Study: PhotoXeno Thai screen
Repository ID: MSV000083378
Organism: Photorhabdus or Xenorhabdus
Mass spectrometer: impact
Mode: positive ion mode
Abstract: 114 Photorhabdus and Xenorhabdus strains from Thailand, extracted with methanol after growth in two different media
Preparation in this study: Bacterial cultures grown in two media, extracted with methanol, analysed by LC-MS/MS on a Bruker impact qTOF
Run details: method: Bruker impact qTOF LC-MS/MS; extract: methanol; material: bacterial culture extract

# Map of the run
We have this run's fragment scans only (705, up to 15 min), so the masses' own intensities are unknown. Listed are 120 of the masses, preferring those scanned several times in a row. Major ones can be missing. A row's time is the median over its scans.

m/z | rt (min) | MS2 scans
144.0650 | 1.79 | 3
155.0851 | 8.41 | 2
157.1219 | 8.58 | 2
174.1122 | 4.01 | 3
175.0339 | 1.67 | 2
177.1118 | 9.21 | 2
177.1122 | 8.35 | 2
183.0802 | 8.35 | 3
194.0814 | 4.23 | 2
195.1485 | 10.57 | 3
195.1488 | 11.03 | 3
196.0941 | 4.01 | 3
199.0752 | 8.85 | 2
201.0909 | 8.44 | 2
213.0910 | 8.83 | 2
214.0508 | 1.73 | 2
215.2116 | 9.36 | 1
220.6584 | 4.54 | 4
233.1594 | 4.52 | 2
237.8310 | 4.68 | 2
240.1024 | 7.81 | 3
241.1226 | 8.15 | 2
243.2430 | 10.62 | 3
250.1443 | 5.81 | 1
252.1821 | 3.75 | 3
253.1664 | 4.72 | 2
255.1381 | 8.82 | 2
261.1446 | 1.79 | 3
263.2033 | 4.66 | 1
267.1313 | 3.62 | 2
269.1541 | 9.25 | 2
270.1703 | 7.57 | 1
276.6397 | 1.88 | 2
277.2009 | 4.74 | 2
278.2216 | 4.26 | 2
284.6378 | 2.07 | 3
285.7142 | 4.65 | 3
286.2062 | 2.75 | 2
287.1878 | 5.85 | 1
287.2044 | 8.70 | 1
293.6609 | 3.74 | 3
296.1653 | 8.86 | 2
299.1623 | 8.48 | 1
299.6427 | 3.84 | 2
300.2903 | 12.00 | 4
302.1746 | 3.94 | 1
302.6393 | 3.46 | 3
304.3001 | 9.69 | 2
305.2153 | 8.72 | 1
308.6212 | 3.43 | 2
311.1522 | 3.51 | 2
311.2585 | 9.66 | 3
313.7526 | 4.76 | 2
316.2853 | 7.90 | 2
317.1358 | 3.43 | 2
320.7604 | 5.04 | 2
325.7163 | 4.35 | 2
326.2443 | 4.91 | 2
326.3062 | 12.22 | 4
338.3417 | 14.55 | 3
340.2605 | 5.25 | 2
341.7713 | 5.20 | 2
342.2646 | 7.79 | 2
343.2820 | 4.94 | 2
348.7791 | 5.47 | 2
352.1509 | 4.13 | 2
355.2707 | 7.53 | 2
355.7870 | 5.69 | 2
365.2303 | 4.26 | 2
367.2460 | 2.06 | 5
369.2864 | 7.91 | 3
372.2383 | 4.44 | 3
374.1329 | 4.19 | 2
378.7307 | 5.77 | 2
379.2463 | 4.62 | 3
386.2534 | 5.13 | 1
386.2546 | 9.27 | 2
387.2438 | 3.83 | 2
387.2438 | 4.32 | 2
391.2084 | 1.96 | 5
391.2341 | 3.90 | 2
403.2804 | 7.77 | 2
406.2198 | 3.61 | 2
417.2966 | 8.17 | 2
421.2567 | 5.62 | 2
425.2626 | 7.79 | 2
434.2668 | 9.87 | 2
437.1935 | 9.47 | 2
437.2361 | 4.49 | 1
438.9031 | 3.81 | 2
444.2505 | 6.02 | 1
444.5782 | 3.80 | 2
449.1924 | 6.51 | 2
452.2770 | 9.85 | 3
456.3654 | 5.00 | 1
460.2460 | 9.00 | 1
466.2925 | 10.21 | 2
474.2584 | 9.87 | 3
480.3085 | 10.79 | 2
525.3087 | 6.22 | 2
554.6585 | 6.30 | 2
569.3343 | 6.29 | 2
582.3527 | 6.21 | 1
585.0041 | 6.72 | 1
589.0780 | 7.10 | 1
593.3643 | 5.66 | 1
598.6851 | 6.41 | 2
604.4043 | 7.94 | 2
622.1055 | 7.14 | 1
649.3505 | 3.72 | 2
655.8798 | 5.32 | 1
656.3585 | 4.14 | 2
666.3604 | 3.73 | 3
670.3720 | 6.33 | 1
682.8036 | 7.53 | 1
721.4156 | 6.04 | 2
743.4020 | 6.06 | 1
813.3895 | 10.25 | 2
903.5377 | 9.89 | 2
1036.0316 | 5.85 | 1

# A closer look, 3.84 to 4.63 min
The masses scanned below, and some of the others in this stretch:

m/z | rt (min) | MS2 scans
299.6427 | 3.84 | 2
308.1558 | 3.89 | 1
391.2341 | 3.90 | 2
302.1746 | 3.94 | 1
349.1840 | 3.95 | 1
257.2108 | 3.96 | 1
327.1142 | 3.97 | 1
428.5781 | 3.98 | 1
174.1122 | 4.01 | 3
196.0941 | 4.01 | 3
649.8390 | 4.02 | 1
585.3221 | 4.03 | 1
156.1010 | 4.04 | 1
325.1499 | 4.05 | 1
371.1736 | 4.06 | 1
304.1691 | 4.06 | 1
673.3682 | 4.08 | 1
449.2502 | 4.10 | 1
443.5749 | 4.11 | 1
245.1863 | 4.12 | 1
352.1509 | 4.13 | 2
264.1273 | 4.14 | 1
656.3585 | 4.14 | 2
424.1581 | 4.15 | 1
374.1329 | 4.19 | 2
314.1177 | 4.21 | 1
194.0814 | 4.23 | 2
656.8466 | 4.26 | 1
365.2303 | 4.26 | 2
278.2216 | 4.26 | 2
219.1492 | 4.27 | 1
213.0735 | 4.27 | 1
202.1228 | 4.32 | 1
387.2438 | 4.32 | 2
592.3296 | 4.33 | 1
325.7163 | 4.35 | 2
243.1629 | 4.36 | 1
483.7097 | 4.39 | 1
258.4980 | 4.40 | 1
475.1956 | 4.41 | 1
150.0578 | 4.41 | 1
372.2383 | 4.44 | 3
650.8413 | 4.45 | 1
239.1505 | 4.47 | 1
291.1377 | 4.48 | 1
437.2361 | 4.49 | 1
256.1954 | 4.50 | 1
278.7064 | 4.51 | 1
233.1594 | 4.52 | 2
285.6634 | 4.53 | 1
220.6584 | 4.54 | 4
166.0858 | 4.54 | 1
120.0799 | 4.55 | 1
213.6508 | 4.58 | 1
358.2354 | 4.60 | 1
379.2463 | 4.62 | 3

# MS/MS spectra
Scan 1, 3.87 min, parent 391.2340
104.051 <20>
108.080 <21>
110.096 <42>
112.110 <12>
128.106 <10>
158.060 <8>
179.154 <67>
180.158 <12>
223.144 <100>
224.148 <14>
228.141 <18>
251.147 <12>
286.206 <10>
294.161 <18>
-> Small ions: 112.110 C7H14N+.

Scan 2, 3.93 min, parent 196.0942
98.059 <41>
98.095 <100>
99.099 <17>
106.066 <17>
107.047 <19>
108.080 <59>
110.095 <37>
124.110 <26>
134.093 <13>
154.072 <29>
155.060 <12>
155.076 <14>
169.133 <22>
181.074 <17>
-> C8H15NNaO3+; most likely C8H15NO3 as [M+Na]+. No structure assigned. Another ion of the same compound would help confirm this. Estimated probability 0.87.
Peak formulas, by exact mass: 134.093: C7H13NNa+ (CH2O3 lost); 108.080: C7H10N+; 106.066: C7H8N+; 98.095: C6H12N+ (C2H3NaO3 lost); 98.059: C5H8NO+ (C3H7NaO2 lost)

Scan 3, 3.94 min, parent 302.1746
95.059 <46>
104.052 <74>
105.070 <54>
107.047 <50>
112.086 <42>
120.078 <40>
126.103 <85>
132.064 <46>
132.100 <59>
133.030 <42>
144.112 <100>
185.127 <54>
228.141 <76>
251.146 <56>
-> Small ions: 132.064 C5H10NO3+, 105.070 C8H9+. Formula candidates: C15H28NO3S+, score 0.13.

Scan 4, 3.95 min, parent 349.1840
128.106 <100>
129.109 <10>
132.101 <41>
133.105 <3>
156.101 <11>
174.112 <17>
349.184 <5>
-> Formula candidates: C17H25N4O4+, score 0.12.

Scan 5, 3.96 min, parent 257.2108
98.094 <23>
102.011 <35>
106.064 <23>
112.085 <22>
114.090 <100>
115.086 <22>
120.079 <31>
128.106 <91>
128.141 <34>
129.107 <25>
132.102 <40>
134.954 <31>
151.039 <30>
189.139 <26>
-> Not annotated.

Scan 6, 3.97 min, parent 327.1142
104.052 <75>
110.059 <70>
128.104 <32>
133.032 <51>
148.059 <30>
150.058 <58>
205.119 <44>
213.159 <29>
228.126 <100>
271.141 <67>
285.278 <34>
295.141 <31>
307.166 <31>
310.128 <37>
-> Formula candidates: C18H19N2O2S+, score 0.34.

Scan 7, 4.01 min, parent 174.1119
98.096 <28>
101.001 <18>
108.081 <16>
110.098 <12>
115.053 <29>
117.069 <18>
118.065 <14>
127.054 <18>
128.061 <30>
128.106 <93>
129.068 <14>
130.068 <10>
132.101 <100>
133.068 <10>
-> Appears at about the same time as scan 2, and together they fit one molecule, C8H15NO3, as [M+Na]+ there and [M+H]+ here. That would make the ion C8H16NO3+.
Peak formulas, by exact mass: 132.101: C6H14NO2+ (C2H2O lost); 128.106: C7H14NO+ (CH2O2 lost); 108.081: C7H10N+; 98.096: C6H12N+ (C2H4O3 lost)
Structure candidates for C8H15NO3 [M+H]+, most likely first: 24% N-acetyl-l-leucine, CC(=O)NC(CC(C)C)C(=O)O; 9% N-Acetyl-allo-isoleucine, CCC(C)C(NC(C)=O)C(=O)O; 3% N-acetyl-d-norleucine, CCCCC(NC(C)=O)C(=O)O; 64% other

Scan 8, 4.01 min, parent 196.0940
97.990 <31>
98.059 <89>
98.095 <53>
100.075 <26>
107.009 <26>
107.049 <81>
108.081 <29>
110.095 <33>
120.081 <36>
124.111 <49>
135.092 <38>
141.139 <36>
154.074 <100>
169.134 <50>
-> C8H15NNaO3+; most likely C8H15NO3 as [M+Na]+. No structure assigned. Another ion of the same compound would help confirm this. Estimated probability 0.89.
Peak formulas, by exact mass: 120.081: C8H10N+; 108.081: C7H10N+; 107.049: C7H7O+; 107.009: C4H4NaO2+ (C4H11NO lost); 100.075: C5H10NO+ (C3H5NaO2 lost); 98.095: C6H12N+ (C2H3NaO3 lost)

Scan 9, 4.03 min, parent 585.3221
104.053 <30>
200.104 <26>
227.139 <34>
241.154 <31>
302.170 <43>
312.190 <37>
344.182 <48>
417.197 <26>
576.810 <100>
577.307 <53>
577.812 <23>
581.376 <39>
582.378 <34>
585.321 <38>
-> The ion is C26H45N6O9+. Estimated probability 0.98. Likely class: Polypeptides. A better scan would help confirm this.
Peak formulas, by exact mass: 585.321: C26H45N6O9+ (precursor); 417.197: C17H29N4O8+; 312.190: C15H26N3O4+; 241.154: C12H21N2O3+; 227.139: C11H19N2O3+

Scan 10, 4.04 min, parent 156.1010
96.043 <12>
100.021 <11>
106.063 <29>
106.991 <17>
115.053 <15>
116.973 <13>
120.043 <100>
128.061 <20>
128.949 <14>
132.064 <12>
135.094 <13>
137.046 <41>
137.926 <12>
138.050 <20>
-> Best ion formula, uncertain: C8H14NO2+. Much of the strong signal is not assigned to this ion.

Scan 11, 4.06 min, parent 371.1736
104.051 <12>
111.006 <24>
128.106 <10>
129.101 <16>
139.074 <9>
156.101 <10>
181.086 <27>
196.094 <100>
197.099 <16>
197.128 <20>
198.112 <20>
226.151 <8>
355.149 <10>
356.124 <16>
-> Unknown.

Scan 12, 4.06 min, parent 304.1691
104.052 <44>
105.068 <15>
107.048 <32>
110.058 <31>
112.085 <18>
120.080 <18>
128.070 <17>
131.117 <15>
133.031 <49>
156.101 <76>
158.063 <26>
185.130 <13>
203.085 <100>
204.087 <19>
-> No annotation.

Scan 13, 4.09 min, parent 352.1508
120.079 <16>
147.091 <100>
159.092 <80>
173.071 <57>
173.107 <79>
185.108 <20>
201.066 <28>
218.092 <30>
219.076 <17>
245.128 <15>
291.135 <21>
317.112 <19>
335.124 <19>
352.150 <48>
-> [M+H]+ of C16H21N3O6; best candidate, uncertain: Cc1cc2nc(C(N)=O)c(=O)n(CC(O)C(O)C(O)CO)c2cc1C. Estimated probability 0.60.
Peak formulas, by exact mass: 352.150: C16H22N3O6+ (precursor); 335.124: C16H19N2O6+ (NH3 lost); 317.112: C16H17N2O5+ (H2O + NH3 lost); 291.135: C15H19N2O4+ (CH3NO2 lost); 245.128: C14H17N2O2+; 219.076: C11H11N2O3+; 218.092: C11H12N3O2+; 201.066: C11H9N2O2+; 185.108: C12H13N2+; 173.107: C11H13N2+; 173.071: C10H9N2O+; 159.092: C10H11N2+; 147.091: C9H11N2+; 120.079: C8H10N+
Structure candidates for C16H21N3O6 [M+H]+, most likely first: 60% Cc1cc2nc(C(N)=O)c(=O)n(CC(O)C(O)C(O)CO)c2cc1C; 8% Cc1ccc2nc(C(N)=O)c(=O)n(CC(O)C(O)C(O)CO)c2c1C; 32% other

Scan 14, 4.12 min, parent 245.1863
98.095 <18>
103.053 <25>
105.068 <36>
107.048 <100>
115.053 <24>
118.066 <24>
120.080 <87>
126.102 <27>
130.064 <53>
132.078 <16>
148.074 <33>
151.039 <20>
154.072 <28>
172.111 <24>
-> Small ions: 98.095 C6H12N+.

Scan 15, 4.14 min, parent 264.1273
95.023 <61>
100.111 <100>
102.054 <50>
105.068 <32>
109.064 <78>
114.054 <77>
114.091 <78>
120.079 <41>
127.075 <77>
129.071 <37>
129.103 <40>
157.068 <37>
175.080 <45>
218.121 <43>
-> Mass differences fit CH2O2 to 218.121. Small ions: 102.054 C4H8NO2+, 100.111 C6H14N+. Formula candidates: C11H22NO4S+, score 0.11.

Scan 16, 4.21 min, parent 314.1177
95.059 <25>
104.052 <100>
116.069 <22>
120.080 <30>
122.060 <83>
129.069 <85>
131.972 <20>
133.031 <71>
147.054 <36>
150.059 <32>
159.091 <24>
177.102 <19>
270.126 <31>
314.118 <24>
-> Mass differences fit CO2 to 270.126. Small ions: 116.069 C5H10NO2+.

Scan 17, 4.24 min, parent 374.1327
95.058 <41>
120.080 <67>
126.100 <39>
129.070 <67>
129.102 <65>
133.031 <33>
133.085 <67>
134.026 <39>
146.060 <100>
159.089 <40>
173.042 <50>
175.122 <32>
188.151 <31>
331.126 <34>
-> Comes out with scan 13, and together they fit one molecule, C16H21N3O6, as [M+H]+ there and [M+Na]+ here. Going by this scan only: Mass differences fit HNCO to 331.126.

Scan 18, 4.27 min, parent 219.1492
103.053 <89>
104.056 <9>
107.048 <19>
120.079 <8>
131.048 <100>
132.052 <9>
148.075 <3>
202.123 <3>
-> C13H19N2O+; most likely C13H18N2O as [M+H]+. No structure assigned. Estimated probability 0.79.
Peak formulas, by exact mass: 131.048: C9H7O+ (C4H12N2 lost); 120.079: C8H10N+ (C5H9NO lost); 107.048: C7H7O+; 103.053: C8H7+

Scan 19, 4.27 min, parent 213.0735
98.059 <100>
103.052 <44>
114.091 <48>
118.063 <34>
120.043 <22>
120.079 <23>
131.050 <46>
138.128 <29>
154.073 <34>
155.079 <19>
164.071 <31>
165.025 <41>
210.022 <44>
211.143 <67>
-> Not annotated.

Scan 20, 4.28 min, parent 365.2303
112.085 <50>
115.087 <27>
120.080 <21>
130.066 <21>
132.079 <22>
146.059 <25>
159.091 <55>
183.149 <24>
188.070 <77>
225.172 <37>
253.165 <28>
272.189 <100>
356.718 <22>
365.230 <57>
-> Small ions: 115.087 C5H11N2O+.

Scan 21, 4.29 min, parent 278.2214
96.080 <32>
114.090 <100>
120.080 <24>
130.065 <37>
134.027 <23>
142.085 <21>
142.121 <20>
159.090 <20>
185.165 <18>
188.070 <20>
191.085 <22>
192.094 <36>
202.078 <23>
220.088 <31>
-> No confident match or formula.

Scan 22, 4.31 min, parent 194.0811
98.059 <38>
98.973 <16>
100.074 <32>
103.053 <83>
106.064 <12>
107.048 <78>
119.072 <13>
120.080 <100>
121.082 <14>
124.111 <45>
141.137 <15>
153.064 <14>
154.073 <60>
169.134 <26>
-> C10H12NO3+; most likely C10H11NO3 as [M+H]+. No structure assigned. Estimated probability 0.80.
Peak formulas, by exact mass: 120.080: C8H10N+ (C2H2O3 lost); 107.048: C7H7O+ (C3H5NO2 lost); 106.064: C7H8N+ (C3H4O3 lost); 103.053: C8H7+ (C2H5NO3 lost); 98.059: C5H8NO+ (C5H4O2 lost)
Structure candidates for C10H11NO3 [M+H]+, most likely first: 25% N-Formyl-phenylalanine, O=CNC(Cc1ccccc1)C(=O)O; 75% other

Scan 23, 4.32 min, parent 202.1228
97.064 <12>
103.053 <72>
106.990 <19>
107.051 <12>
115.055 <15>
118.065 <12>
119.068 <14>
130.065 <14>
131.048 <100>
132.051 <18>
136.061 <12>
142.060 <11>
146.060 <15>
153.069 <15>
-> Elutes with scan 18, and the two masses fit one molecule, C13H18N2O, as [M+H]+ there and [M+H-NH3]+ here. The ion is then C13H16NO+.
Peak formulas, by exact mass: 153.069: C12H9+; 146.060: C9H8NO+ (C4H8 lost); 131.048: C9H7O+ (C4H9N lost); 130.065: C9H8N+ (C4H8O lost); 118.065: C8H8N+ (C5H8O lost); 115.055: C9H7+ (C4H9NO lost); 103.053: C8H7+ (C5H9NO lost); 97.064: C6H9O+

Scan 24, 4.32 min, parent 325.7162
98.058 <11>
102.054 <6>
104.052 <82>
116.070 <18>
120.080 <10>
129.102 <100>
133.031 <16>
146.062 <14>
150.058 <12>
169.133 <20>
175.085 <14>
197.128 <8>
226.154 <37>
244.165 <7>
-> Small ions: 116.070 C5H10NO2+, 102.054 C4H8NO2+.

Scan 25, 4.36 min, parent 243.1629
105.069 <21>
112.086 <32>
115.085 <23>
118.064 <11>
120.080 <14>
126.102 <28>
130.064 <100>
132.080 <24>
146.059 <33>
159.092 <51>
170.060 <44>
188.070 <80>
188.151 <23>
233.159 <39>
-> Unassigned.

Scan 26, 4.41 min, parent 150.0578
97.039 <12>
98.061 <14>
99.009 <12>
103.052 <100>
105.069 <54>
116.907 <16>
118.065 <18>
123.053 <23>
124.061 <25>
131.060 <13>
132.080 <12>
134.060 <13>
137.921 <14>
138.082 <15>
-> No annotation.

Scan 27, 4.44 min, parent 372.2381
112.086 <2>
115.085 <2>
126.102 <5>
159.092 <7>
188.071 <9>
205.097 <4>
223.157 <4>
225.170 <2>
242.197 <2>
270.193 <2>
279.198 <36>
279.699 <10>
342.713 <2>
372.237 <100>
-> Small ions: 115.085 C5H11N2O+. Formula candidates: C17H34N5O2S+, score 0.12.

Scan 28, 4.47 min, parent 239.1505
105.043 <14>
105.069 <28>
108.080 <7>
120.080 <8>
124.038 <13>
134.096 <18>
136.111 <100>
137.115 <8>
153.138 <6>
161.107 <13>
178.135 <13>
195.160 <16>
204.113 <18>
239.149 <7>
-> Mass differences fit H2O + NH3 to 204.113, CO2 to 195.160. Formula candidates: C16H19N2+, score 0.38; C11H19N4O2+, score 0.37.

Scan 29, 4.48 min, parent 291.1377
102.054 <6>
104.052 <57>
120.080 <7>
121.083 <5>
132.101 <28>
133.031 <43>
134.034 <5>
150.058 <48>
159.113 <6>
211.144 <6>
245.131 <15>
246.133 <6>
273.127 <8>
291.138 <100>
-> Mass differences fit H2O to 273.127, CH2O2 to 245.131. Small ions: 102.054 C4H8NO2+.

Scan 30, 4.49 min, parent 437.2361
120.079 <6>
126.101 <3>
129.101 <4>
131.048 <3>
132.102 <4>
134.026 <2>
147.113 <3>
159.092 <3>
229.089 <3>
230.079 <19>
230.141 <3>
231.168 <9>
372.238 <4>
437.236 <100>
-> Not annotated.

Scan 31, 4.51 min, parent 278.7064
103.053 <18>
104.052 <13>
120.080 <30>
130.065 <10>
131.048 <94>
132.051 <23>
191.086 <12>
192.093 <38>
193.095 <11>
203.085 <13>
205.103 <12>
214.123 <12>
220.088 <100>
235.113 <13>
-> No annotation.

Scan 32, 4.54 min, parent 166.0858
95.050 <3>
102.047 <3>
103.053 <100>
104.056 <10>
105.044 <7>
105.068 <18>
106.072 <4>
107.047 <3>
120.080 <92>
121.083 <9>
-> [M+H]+ of C9H11NO2, probably Phenylalanine, NC(Cc1ccccc1)C(=O)O. Estimated probability 0.75. Likely class: Carboxylic acids and derivatives.
Peak formulas, by exact mass: 120.080: C8H10N+ phenylalanine immonium; 105.068: C8H9+ (CH3NO2 lost); 103.053: C8H7+ (CH5NO2 lost)
Structure candidates for C9H11NO2 [M+H]+, most likely first: 75% Phenylalanine, NC(Cc1ccccc1)C(=O)O; 25% other

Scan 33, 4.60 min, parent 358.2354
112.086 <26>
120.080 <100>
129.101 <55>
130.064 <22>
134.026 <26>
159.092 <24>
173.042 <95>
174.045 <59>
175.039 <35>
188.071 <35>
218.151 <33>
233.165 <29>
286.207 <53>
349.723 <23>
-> Unknown.

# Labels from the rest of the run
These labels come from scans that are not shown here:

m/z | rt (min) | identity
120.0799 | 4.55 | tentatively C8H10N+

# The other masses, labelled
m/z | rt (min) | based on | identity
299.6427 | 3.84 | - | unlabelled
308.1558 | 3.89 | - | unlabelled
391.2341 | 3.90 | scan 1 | unlabelled
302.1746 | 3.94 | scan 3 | unlabelled
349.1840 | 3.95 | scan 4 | unlabelled
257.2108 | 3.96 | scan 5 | unlabelled
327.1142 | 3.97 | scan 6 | unlabelled
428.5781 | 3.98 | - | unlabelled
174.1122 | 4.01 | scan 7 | probably C8H15NO3 [M+H]+
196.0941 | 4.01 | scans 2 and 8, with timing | probably [M+Na]+ of the molecule that gives 174.1122 (C8H15NO3)
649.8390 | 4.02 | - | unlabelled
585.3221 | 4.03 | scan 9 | probably C26H45N6O9+
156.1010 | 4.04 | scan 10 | tentatively C8H14NO2+ (the spectrum may be mixed)
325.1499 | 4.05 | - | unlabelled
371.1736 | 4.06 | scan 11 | unlabelled
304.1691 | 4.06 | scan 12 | unlabelled
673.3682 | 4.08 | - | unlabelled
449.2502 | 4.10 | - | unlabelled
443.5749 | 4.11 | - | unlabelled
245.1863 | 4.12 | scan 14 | unlabelled
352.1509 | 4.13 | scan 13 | tentatively Cc1cc2nc(C(N)=O)c(=O)n(CC(O)C(O)C(O)CO)c2cc1C, C16H21N3O6 [M+H]+
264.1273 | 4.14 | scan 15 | unlabelled
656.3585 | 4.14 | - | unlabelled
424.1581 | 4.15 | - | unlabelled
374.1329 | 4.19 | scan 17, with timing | probably [M+Na]+ of the molecule that gives 352.1509 (C16H21N3O6)
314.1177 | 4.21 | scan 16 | unlabelled
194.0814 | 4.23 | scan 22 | probably C10H11NO3 [M+H]+
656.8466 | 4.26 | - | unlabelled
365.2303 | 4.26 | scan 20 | unlabelled
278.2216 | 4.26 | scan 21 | unlabelled
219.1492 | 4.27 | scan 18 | probably C13H18N2O [M+H]+
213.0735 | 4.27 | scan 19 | unlabelled
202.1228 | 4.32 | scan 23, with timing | probably [M+H-NH3]+ of the molecule that gives 219.1492 (C13H18N2O)
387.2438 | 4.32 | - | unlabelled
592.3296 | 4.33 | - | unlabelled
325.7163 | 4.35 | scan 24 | unlabelled
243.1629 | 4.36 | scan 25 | unlabelled
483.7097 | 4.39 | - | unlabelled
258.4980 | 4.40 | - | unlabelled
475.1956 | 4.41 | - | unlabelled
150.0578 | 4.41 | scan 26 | unlabelled
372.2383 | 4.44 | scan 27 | unlabelled
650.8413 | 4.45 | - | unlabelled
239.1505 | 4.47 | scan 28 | unlabelled
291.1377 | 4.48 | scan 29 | unlabelled
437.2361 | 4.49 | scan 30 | unlabelled
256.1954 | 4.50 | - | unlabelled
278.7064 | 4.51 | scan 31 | unlabelled
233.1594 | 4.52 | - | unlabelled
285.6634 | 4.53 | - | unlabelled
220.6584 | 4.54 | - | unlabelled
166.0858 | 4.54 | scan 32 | likely Phenylalanine, C9H11NO2 [M+H]+
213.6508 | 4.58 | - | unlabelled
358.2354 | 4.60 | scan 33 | unlabelled
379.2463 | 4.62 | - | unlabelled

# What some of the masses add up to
- At 4.01 min, 2 masses probably come from one molecule, C8H15NO3: 174.1122 [M+H]+ and 196.0941 [M+Na]+.
- At 4.13 min, 2 masses probably come from one molecule, tentatively Cc1cc2nc(C(N)=O)c(=O)n(CC(O)C(O)C(O)CO)c2cc1C (C16H21N3O6): 352.1509 [M+H]+ and 374.1329 [M+Na]+.
- At 4.27 min, 2 masses probably come from one molecule, C13H18N2O: 219.1492 [M+H]+ and 202.1228 [M+H-NH3]+.